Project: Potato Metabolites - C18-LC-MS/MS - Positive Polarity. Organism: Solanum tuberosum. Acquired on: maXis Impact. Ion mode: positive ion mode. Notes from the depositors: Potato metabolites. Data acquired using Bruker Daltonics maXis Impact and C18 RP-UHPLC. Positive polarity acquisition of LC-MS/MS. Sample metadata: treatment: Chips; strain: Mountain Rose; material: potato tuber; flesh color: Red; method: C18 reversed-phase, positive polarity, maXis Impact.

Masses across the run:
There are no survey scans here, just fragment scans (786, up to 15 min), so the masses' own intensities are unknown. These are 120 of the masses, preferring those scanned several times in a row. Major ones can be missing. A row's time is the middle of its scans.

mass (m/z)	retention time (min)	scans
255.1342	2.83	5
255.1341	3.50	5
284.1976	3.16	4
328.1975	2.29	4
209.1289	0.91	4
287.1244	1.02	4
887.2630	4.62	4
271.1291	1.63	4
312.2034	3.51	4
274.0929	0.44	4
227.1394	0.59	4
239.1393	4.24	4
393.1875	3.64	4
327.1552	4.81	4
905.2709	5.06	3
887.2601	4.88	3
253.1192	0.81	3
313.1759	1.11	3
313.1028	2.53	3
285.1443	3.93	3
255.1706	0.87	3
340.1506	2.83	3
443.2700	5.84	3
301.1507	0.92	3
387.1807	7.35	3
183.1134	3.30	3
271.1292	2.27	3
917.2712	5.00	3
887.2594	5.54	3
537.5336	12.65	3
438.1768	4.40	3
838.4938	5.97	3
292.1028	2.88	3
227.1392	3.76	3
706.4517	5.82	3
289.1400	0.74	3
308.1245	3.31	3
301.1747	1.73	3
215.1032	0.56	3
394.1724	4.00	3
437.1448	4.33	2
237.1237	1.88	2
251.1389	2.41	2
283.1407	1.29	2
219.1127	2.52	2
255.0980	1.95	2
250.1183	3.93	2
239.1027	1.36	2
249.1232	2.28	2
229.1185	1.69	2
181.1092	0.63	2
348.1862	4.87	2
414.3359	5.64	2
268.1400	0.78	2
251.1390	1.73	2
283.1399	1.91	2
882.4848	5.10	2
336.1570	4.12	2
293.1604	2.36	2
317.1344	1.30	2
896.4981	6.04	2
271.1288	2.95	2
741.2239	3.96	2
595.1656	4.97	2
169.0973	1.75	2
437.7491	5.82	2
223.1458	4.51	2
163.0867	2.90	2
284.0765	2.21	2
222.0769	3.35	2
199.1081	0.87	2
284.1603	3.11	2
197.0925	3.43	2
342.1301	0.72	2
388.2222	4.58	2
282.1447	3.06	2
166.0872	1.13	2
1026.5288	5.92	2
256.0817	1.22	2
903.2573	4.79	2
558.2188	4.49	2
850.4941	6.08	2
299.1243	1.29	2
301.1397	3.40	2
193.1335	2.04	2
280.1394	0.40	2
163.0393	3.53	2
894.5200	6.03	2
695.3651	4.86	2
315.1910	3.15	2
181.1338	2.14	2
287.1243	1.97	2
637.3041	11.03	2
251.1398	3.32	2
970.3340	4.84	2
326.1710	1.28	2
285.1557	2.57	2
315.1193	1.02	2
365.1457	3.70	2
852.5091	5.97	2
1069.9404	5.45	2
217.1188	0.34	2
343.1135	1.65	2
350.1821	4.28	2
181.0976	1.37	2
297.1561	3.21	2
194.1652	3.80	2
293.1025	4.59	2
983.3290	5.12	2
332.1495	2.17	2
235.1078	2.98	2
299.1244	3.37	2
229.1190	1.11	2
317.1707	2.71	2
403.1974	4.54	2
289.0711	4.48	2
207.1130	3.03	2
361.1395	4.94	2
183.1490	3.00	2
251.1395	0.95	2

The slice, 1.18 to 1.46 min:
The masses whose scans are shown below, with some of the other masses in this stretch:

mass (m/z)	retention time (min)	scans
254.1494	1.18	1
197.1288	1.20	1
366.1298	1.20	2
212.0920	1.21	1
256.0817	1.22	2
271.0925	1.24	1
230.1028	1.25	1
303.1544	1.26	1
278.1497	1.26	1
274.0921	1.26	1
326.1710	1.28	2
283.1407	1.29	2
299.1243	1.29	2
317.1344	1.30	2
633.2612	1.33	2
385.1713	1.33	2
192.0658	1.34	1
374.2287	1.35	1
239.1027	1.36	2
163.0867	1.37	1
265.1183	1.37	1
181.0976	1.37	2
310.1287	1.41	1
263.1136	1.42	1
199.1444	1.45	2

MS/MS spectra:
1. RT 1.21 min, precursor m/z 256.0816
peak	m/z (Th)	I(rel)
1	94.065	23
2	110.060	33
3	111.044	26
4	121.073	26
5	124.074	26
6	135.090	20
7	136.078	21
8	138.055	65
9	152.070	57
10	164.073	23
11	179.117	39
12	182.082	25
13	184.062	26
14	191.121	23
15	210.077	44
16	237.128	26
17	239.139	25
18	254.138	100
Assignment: Best ion formula, uncertain: C11H14NO6+.

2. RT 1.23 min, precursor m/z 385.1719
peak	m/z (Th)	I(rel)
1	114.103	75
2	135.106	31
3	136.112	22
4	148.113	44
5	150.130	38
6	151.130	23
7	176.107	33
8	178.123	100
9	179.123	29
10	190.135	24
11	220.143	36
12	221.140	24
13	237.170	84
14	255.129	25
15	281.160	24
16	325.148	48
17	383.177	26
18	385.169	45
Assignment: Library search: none. No confident formula. Low-mass fragments fit 148.113 C10H14N+, 136.112 C9H14N+.

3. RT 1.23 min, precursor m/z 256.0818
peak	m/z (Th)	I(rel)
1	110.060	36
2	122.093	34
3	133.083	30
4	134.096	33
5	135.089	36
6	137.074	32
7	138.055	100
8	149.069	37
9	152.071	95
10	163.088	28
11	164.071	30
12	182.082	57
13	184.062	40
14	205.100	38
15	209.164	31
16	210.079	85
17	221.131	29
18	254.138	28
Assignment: Composition C11H14NO6+; not identified further.

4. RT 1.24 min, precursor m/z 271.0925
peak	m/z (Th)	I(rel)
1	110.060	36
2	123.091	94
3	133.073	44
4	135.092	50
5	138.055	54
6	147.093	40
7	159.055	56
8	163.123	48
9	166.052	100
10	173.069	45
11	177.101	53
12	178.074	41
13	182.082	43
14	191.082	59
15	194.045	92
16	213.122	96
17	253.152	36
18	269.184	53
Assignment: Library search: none. No confident formula. Low-mass fragments fit 138.055 C7H8NO2+, 123.091 C7H11N2+.

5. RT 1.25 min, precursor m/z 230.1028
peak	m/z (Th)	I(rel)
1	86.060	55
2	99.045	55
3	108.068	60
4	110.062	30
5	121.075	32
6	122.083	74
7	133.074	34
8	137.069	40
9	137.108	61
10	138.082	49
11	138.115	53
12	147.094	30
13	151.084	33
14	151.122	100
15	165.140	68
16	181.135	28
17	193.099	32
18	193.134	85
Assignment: Best ion formula, uncertain: C10H16NO5+. This ion alone may not settle the call. Much of the strong signal is not assigned to this ion.

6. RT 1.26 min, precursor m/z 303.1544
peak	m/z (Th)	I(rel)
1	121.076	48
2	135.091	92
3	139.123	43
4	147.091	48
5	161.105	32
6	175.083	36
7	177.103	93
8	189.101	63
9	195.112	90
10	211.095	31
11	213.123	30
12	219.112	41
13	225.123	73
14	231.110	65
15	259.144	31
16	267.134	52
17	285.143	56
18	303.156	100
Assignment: Ion C13H23N2O6+, likely [M+H]+ of C13H22N2O6; structure open.
Assigned peaks: 121.076 = C7H9N2+ loss of C6H14O6 | 139.123 = C8H15N2+ loss of C5H8O6 | 177.103 = C10H13N2O+ | 189.101 = C11H13N2O+ | 195.112 = C10H15N2O2+ loss of C3H8O4 | 211.095 = C11H15O4+ loss of C2H8N2O2 | 213.123 = C10H17N2O3+ loss of C3H6O3 | 219.112 = C12H15N2O2+ | 225.123 = C11H17N2O3+ loss of C2H6O3 | 267.134 = C13H19N2O4+ loss of 2 H2O | 285.143 = C13H21N2O5+ loss of H2O | 303.156 = C13H23N2O6+ (precursor)
Possible structures for C13H22N2O6 [M+H]+ (probability): CC(Cc1cncc(C(O)C(O)C(O)CO)n1)C(O)CO: 10% | CC(C(O)CO)C(O)c1cnc(CC(O)C(O)CO)cn1: 8% | CCC(O)C(O)C(O)c1cnc(CC(O)C(O)CO)cn1: 6% | CC(Cc1cnc(C(O)C(O)C(O)CO)cn1)C(O)CO: 5% | CC(CO)C(O)Cc1cnc(C(O)C(O)C(O)CO)cn1: 4% | other: 67%

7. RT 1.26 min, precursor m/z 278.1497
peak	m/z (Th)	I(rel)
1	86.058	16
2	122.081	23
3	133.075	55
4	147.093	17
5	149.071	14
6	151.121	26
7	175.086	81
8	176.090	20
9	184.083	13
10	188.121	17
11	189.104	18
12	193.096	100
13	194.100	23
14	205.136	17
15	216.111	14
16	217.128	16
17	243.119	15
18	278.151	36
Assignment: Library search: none. Formula candidates: C14H20N3O3+, score 0.75. Top candidate: [M+H]+ of C14H19N3O3. Assuming C14H20N3O3+: assigned product ions: 193.096 C10H13N2O2+, 175.086 C10H11N2O+, 149.071 C8H9N2O+, 133.075 C8H9N2+, 122.081 C4H12NO3+.

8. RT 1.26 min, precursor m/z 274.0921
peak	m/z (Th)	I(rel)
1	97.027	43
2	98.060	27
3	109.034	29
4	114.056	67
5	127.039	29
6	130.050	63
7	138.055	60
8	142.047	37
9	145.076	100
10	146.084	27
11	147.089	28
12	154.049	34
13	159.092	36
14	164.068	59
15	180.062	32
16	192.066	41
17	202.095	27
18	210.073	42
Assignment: Best ion formula, uncertain: C11H16NO7+. This ion alone may not settle the call.
Assigned peaks: 97.027 = C5H5O2+ loss of C6H11NO5 | 98.060 = C5H8NO+ loss of C6H8O6 | 114.056 = C5H8NO2+ loss of C6H8O5 | 127.039 = C6H7O3+ loss of C5H9NO4 | 130.050 = C5H8NO3+ loss of C6H8O4 | 138.055 = C7H8NO2+ loss of C4H8O5 | 154.049 = C7H8NO3+ loss of C4H8O4 | 192.066 = C10H10NO3+

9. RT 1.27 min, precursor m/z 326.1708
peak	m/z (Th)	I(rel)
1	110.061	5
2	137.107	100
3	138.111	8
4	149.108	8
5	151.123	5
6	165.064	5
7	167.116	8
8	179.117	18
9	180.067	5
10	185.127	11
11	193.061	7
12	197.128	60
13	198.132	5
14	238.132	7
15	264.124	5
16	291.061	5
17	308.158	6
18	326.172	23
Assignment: Level 4: C15H23N3O5 | [M+H]+.
Assigned peaks: 110.061 = C6H8NO+ | 137.107 = C8H13N2+ loss of C7H11NO5 | 149.108 = C9H13N2+ loss of C6H11NO5 | 151.123 = C9H15N2+ loss of C6H9NO5 | 165.064 = C8H9N2O2+ loss of C7H15NO3 | 179.117 = C10H15N2O+ loss of C5H9NO4 | 185.127 = C9H17N2O2+ loss of C6H7NO3 | 193.061 = C9H9N2O3+ loss of C6H15NO2 | 197.128 = C10H17N2O2+ loss of C5H7NO3 | 264.124 = C14H18NO4+ loss of CH6N2O | 308.158 = C15H22N3O4+ loss of H2O | 326.172 = C15H24N3O5+ (precursor)

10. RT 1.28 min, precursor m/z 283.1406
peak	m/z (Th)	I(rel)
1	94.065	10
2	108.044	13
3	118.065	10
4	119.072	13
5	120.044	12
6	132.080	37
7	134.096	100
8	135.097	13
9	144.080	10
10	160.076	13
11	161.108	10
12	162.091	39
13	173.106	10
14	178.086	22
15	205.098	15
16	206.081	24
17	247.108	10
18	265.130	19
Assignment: Ion C12H19N4O4+, likely [M+H]+ of C12H18N4O4; structure open. Likely class: Carboxylic acids and derivatives.
Assigned peaks: 94.065 = C6H8N+ loss of C6H11N3O4 | 108.044 = C6H6NO+ loss of C6H13N3O3 | 118.065 = C8H8N+ loss of C4H11N3O4 | 119.072 = C8H9N+• | 120.044 = C7H6NO+ loss of C5H13N3O3 | 132.080 = C9H10N+ loss of C3H9N3O4 | 134.096 = C9H12N+ loss of C3H7N3O4 | 144.080 = C10H10N+ loss of C2H9N3O4 | 160.076 = C10H10NO+ loss of C2H9N3O3 | 161.108 = C10H13N2+ loss of C2H6N2O4 | 162.091 = C10H12NO+ loss of C2H7N3O3 | 173.106 = C11H13N2+ loss of CH6N2O4 | 178.086 = C10H12NO2+ loss of C2H7N3O2 | 205.098 = C11H13N2O2+ loss of CH6N2O2 | 206.081 = C11H12NO3+ loss of CH7N3O | 265.130 = C12H17N4O3+ loss of H2O

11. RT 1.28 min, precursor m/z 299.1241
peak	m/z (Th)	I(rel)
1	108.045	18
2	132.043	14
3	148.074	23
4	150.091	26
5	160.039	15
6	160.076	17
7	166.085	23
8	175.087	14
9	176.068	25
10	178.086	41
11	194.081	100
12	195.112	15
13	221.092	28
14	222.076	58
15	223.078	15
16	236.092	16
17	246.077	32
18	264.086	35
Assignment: Best ion formula, uncertain: C13H19N2O6+.
Assigned peaks: 108.045 = C6H6NO+ loss of C7H13NO5 | 132.043 = C8H6NO+ loss of C5H13NO5 | 150.091 = C9H12NO+ loss of C4H7NO5 | 160.039 = C9H6NO2+ | 160.076 = C10H10NO+ loss of C3H9NO5 | 166.085 = C9H12NO2+ loss of C4H7NO4 | 175.087 = C10H11N2O+ loss of C3H8O5 | 178.086 = C10H12NO2+ loss of C3H7NO4 | 194.081 = C10H12NO3+ loss of C3H7NO3 | 195.112 = C10H15N2O2+ loss of C3H4O4 | 221.092 = C11H13N2O3+ loss of C2H6O3 | 222.076 = C11H12NO4+ loss of C2H7NO2 | 236.092 = C12H14NO4+ loss of CH5NO2 | 246.077 = C13H12NO4+ loss of 2 H2O + NH3 | 264.086 = C13H14NO5+ loss of H2O + NH3

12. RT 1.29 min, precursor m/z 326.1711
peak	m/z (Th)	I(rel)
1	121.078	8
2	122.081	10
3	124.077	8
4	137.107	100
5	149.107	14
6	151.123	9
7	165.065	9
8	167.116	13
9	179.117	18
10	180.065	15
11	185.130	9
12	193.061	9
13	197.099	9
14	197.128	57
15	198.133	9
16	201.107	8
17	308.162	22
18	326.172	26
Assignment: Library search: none. Formula candidates: C15H24N3O5+, score 0.86. Top candidate: [M+H]+ of C15H23N3O5. Assuming C15H24N3O5+: assigned ions: 308.162 C15H22N3O4+, 197.128 C10H17N2O2+, 193.061 C9H9N2O3+, 185.130 C9H17N2O2+, 180.065 C9H10NO3+, 179.117 C10H15N2O+, 165.065 C8H9N2O2+, 151.123 C9H15N2+, 149.107 C9H13N2+, 137.107 C8H13N2+, 122.081 C4H12NO3+. Mass differences fit H2O to 308.162, C5H7NO3 to 197.128.

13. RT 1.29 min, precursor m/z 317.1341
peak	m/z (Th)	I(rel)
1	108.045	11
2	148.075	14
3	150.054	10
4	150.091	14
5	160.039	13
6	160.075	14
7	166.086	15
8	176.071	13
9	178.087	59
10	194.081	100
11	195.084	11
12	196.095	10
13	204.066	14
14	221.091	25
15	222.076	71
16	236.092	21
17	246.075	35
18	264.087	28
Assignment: Best ion formula, uncertain: C13H21N2O7+.
Assigned peaks: 108.045 = C6H6NO+ | 148.075 = C9H10NO+ loss of C4H11NO6 | 150.054 = C8H8NO2+ loss of C5H13NO5 | 150.091 = C9H12NO+ loss of C4H9NO6 | 160.039 = C9H6NO2+ | 160.075 = C10H10NO+ | 166.086 = C9H12NO2+ loss of C4H9NO5 | 176.071 = C10H10NO2+ | 178.087 = C10H12NO2+ loss of C3H9NO5 | 194.081 = C10H12NO3+ loss of C3H9NO4 | 196.095 = C10H14NO3+ loss of C3H7NO4 | 204.066 = C11H10NO3+ | 221.091 = C11H13N2O3+ | 222.076 = C11H12NO4+ | 236.092 = C12H14NO4+ | 246.075 = C13H12NO4+ | 264.087 = C13H14NO5+ loss of 2 H2O + NH3

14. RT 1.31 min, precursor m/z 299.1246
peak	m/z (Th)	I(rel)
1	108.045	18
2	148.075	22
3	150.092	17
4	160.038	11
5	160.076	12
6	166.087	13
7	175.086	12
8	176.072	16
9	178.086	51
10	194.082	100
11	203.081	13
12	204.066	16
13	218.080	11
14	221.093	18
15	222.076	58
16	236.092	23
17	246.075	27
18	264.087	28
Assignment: Best ion formula, uncertain: C13H19N2O6+.
Assigned peaks: 108.045 = C6H6NO+ loss of C7H13NO5 | 148.075 = C9H10NO+ loss of C4H9NO5 | 150.092 = C9H12NO+ loss of C4H7NO5 | 160.038 = C9H6NO2+ | 160.076 = C10H10NO+ loss of C3H9NO5 | 166.087 = C9H12NO2+ loss of C4H7NO4 | 175.086 = C10H11N2O+ loss of C3H8O5 | 176.072 = C10H10NO2+ loss of C3H9NO4 | 178.086 = C10H12NO2+ loss of C3H7NO4 | 194.082 = C10H12NO3+ loss of C3H7NO3 | 203.081 = C11H11N2O2+ | 204.066 = C11H10NO3+ | 218.080 = C12H12NO3+ | 221.093 = C11H13N2O3+ loss of C2H6O3 | 222.076 = C11H12NO4+ loss of C2H7NO2 | 236.092 = C12H14NO4+ loss of CH5NO2 | 246.075 = C13H12NO4+ loss of 2 H2O + NH3 | 264.087 = C13H14NO5+ loss of H2O + NH3

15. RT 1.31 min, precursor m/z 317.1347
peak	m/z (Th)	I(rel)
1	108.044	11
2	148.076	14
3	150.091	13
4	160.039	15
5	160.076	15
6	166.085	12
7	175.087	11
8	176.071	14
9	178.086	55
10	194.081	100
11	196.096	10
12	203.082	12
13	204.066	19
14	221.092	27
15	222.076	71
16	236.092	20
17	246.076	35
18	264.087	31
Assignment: Best ion formula, uncertain: C13H21N2O7+.
Assigned peaks: 108.044 = C6H6NO+ | 148.076 = C9H10NO+ loss of C4H11NO6 | 150.091 = C9H12NO+ loss of C4H9NO6 | 160.039 = C9H6NO2+ | 160.076 = C10H10NO+ | 166.085 = C9H12NO2+ loss of C4H9NO5 | 175.087 = C10H11N2O+ | 176.071 = C10H10NO2+ | 178.086 = C10H12NO2+ loss of C3H9NO5 | 194.081 = C10H12NO3+ loss of C3H9NO4 | 196.096 = C10H14NO3+ loss of C3H7NO4 | 203.082 = C11H11N2O2+ | 204.066 = C11H10NO3+ | 221.092 = C11H13N2O3+ | 222.076 = C11H12NO4+ | 236.092 = C12H14NO4+ | 246.076 = C13H12NO4+ | 264.087 = C13H14NO5+ loss of 2 H2O + NH3

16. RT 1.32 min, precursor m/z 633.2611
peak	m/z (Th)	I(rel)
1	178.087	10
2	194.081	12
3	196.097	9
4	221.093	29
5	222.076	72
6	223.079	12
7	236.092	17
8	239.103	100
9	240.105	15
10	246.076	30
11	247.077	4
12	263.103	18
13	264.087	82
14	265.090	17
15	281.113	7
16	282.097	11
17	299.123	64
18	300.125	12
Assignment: Best ion formula, uncertain: C26H41N4O14+.
Assigned peaks: 178.087 = C10H12NO2+ | 194.081 = C10H12NO3+ | 196.097 = C10H14NO3+ | 221.093 = C11H13N2O3+ | 222.076 = C11H12NO4+ | 236.092 = C12H14NO4+ | 239.103 = C11H15N2O4+ | 246.076 = C13H12NO4+ | 263.103 = C13H15N2O4+ | 264.087 = C13H14NO5+ | 281.113 = C13H17N2O5+ | 282.097 = C13H16NO6+ | 299.123 = C13H19N2O6+

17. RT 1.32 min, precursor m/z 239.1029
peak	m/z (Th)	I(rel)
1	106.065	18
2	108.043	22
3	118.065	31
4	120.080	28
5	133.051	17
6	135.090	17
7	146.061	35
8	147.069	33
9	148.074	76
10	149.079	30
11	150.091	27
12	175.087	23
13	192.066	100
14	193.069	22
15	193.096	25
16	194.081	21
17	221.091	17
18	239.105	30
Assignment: Ion C11H15N2O4+, likely [M+H]+ of C11H14N2O4; structure open.
Assigned peaks: 106.065 = C7H8N+ loss of C4H7NO4 | 108.043 = C6H6NO+ loss of C5H9NO3 | 118.065 = C8H8N+ loss of C3H7NO4 | 120.080 = C8H10N+ loss of C3H5NO4 | 133.051 = C8H7NO+• | 146.061 = C9H8NO+ loss of C2H7NO3 | 147.069 = C9H9NO+• | 150.091 = C9H12NO+ loss of C2H3NO3 | 175.087 = C10H11N2O+ loss of CH2O2 + H2O | 192.066 = C10H10NO3+ loss of CH5NO | 193.096 = C10H13N2O2+ loss of CH2O2 | 194.081 = C10H12NO3+ loss of CH3NO | 221.091 = C11H13N2O3+ loss of H2O | 239.105 = C11H15N2O4+ (precursor)

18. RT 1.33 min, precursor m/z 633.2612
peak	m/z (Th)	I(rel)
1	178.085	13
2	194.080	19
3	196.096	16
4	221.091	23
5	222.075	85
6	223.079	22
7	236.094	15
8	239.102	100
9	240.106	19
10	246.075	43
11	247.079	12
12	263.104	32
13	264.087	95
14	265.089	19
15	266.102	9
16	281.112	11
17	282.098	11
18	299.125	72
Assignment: Best ion formula, uncertain: C26H41N4O14+.
Assigned peaks: 194.080 = C10H12NO3+ | 196.096 = C10H14NO3+ | 221.091 = C11H13N2O3+ | 222.075 = C11H12NO4+ | 236.094 = C15H12N2O+• | 239.102 = C11H15N2O4+ | 246.075 = C13H12NO4+ | 263.104 = C13H15N2O4+ | 264.087 = C13H14NO5+ | 266.102 = C13H16NO5+ | 281.112 = C13H17N2O5+ | 282.098 = C13H16NO6+ | 299.125 = C13H19N2O6+

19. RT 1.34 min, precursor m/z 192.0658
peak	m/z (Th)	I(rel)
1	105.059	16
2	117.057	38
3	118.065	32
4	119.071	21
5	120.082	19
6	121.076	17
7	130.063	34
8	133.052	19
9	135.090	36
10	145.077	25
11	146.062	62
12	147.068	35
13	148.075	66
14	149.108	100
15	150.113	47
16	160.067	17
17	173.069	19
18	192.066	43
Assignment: Ion C10H10NO3+, likely [M+H]+ of C10H9NO3; structure open. Much of the strong signal is not assigned to this ion.

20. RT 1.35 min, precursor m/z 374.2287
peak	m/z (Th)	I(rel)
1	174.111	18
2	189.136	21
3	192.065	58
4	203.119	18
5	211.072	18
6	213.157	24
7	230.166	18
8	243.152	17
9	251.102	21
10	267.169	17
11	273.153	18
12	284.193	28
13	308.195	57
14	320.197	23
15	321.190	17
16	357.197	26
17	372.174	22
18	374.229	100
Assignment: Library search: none. No confident formula. Mass differences fit 3 H2O to 320.197.

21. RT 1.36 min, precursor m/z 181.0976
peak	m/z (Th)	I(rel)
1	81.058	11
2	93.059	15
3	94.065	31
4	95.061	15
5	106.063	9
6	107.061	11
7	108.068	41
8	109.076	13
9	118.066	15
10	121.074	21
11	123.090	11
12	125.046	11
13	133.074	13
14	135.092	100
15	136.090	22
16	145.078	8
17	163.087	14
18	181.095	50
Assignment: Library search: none. Formula candidates: C9H13N2O2+, score 0.88. Top candidate: [M+H]+ of C9H12N2O2. Assuming C9H13N2O2+: fragments: 163.087 C9H11N2O+, 118.066 C8H8N+, 109.076 C6H9N2+, 107.061 C6H7N2+, 95.061 C5H7N2+, 94.065 C6H8N+. Mass differences fit H2O to 163.087.

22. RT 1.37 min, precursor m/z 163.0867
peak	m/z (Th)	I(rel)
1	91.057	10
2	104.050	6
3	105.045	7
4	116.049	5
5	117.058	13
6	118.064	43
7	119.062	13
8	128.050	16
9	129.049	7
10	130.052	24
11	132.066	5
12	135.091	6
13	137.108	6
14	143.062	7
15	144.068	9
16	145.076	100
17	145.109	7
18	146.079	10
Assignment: Composition C9H11N2O+; not identified further.
Assigned peaks: 104.050 = C7H6N+ loss of C2H5NO | 105.045 = C6H5N2+ loss of C3H6O | 116.049 = C8H6N+ loss of CH5NO | 117.058 = C8H7N+• | 118.064 = C8H8N+ loss of CH3NO | 128.050 = C9H6N+ loss of H2O + NH3 | 130.052 = C8H6N2+• | 145.076 = C9H9N2+ loss of H2O

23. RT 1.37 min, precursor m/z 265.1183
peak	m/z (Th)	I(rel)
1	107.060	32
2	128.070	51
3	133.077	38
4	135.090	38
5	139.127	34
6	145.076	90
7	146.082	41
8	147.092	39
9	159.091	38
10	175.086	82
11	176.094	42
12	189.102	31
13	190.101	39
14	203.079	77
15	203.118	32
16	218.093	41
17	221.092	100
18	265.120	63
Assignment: Best ion formula, uncertain: C13H17N2O4+.
Assigned peaks: 107.060 = C6H7N2+ loss of C7H10O4 | 128.070 = C6H10NO2+ loss of C7H7NO2 | 133.077 = C8H9N2+ loss of C5H8O4 | 145.076 = C9H9N2+ loss of C4H8O4 | 159.091 = C10H11N2+ loss of C3H6O4 | 175.086 = C10H11N2O+ loss of C3H6O3 | 176.094 = C10H12N2O+• | 189.102 = C11H13N2O+ loss of C2H4O3 | 203.118 = C12H15N2O+ loss of CH2O3 | 221.092 = C11H13N2O3+ loss of C2H4O | 265.120 = C13H17N2O4+ (precursor)
Possible structures for C13H16N2O4 [M+H]+ (probability): Cc1c(C(=O)O)c2c(N)c(OCCO)ccc2n1C: 13% | Cn1c(C2OC(CO)C(O)C2O)nc2ccccc21: 3% | other: 84%

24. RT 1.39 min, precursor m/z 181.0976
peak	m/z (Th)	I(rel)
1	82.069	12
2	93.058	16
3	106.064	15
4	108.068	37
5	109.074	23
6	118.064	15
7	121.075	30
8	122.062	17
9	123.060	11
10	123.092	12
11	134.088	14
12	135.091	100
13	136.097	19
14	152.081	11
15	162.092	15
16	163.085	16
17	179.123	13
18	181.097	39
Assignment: Composition C9H13N2O2+; not identified further.
Assigned peaks: 93.058 = C6H7N+• | 106.064 = C7H8N+ loss of C2H5NO2 | 108.068 = C6H8N2+• | 121.075 = C7H9N2+ loss of C2H4O2 | 123.092 = C7H11N2+ loss of C2H2O2 | 181.097 = C9H13N2O2+ (precursor)

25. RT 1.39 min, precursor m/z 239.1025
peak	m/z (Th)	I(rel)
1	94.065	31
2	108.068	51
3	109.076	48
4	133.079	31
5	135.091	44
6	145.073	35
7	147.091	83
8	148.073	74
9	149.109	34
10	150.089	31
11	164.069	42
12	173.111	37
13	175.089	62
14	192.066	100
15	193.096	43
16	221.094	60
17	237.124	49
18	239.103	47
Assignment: Ion C11H15N2O4+, likely [M+H]+ of C11H14N2O4; structure open.

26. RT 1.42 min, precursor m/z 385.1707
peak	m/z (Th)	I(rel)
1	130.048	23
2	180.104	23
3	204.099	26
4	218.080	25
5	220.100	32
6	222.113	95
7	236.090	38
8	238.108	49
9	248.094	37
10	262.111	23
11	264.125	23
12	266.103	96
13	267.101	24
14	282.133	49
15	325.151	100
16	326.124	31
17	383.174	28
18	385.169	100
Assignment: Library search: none. No confident formula. Mass differences fit C2H4O2 to 325.151.

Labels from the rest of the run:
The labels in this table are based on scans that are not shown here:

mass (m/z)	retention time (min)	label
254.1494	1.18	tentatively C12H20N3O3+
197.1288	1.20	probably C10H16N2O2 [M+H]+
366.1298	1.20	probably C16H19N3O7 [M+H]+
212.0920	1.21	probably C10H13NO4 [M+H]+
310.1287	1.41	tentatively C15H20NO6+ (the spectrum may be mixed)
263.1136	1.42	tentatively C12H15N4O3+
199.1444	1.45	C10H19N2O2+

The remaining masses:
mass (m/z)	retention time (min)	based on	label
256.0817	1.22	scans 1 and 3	tentatively C11H14NO6+
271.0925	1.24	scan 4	no label
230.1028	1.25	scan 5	tentatively C10H16NO5+ (the spectrum may be mixed)
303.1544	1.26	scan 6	probably C13H22N2O6 [M+H]+
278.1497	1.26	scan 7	no label
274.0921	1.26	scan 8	tentatively C11H16NO7+
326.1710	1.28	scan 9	probably C15H23N3O5 [M+H]+
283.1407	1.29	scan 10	probably C12H18N4O4 [M+H]+
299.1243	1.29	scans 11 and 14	tentatively C13H19N2O6+
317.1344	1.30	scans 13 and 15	tentatively C13H21N2O7+
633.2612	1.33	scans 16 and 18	tentatively C26H41N4O14+
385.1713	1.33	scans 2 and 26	no label
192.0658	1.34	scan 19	probably C10H9NO3 [M+H]+ (the spectrum may be mixed)
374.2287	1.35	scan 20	no label
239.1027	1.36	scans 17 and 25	probably C11H14N2O4 [M+H]+
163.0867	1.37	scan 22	C9H11N2O+
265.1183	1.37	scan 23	tentatively C13H17N2O4+
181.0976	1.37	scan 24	C9H13N2O2+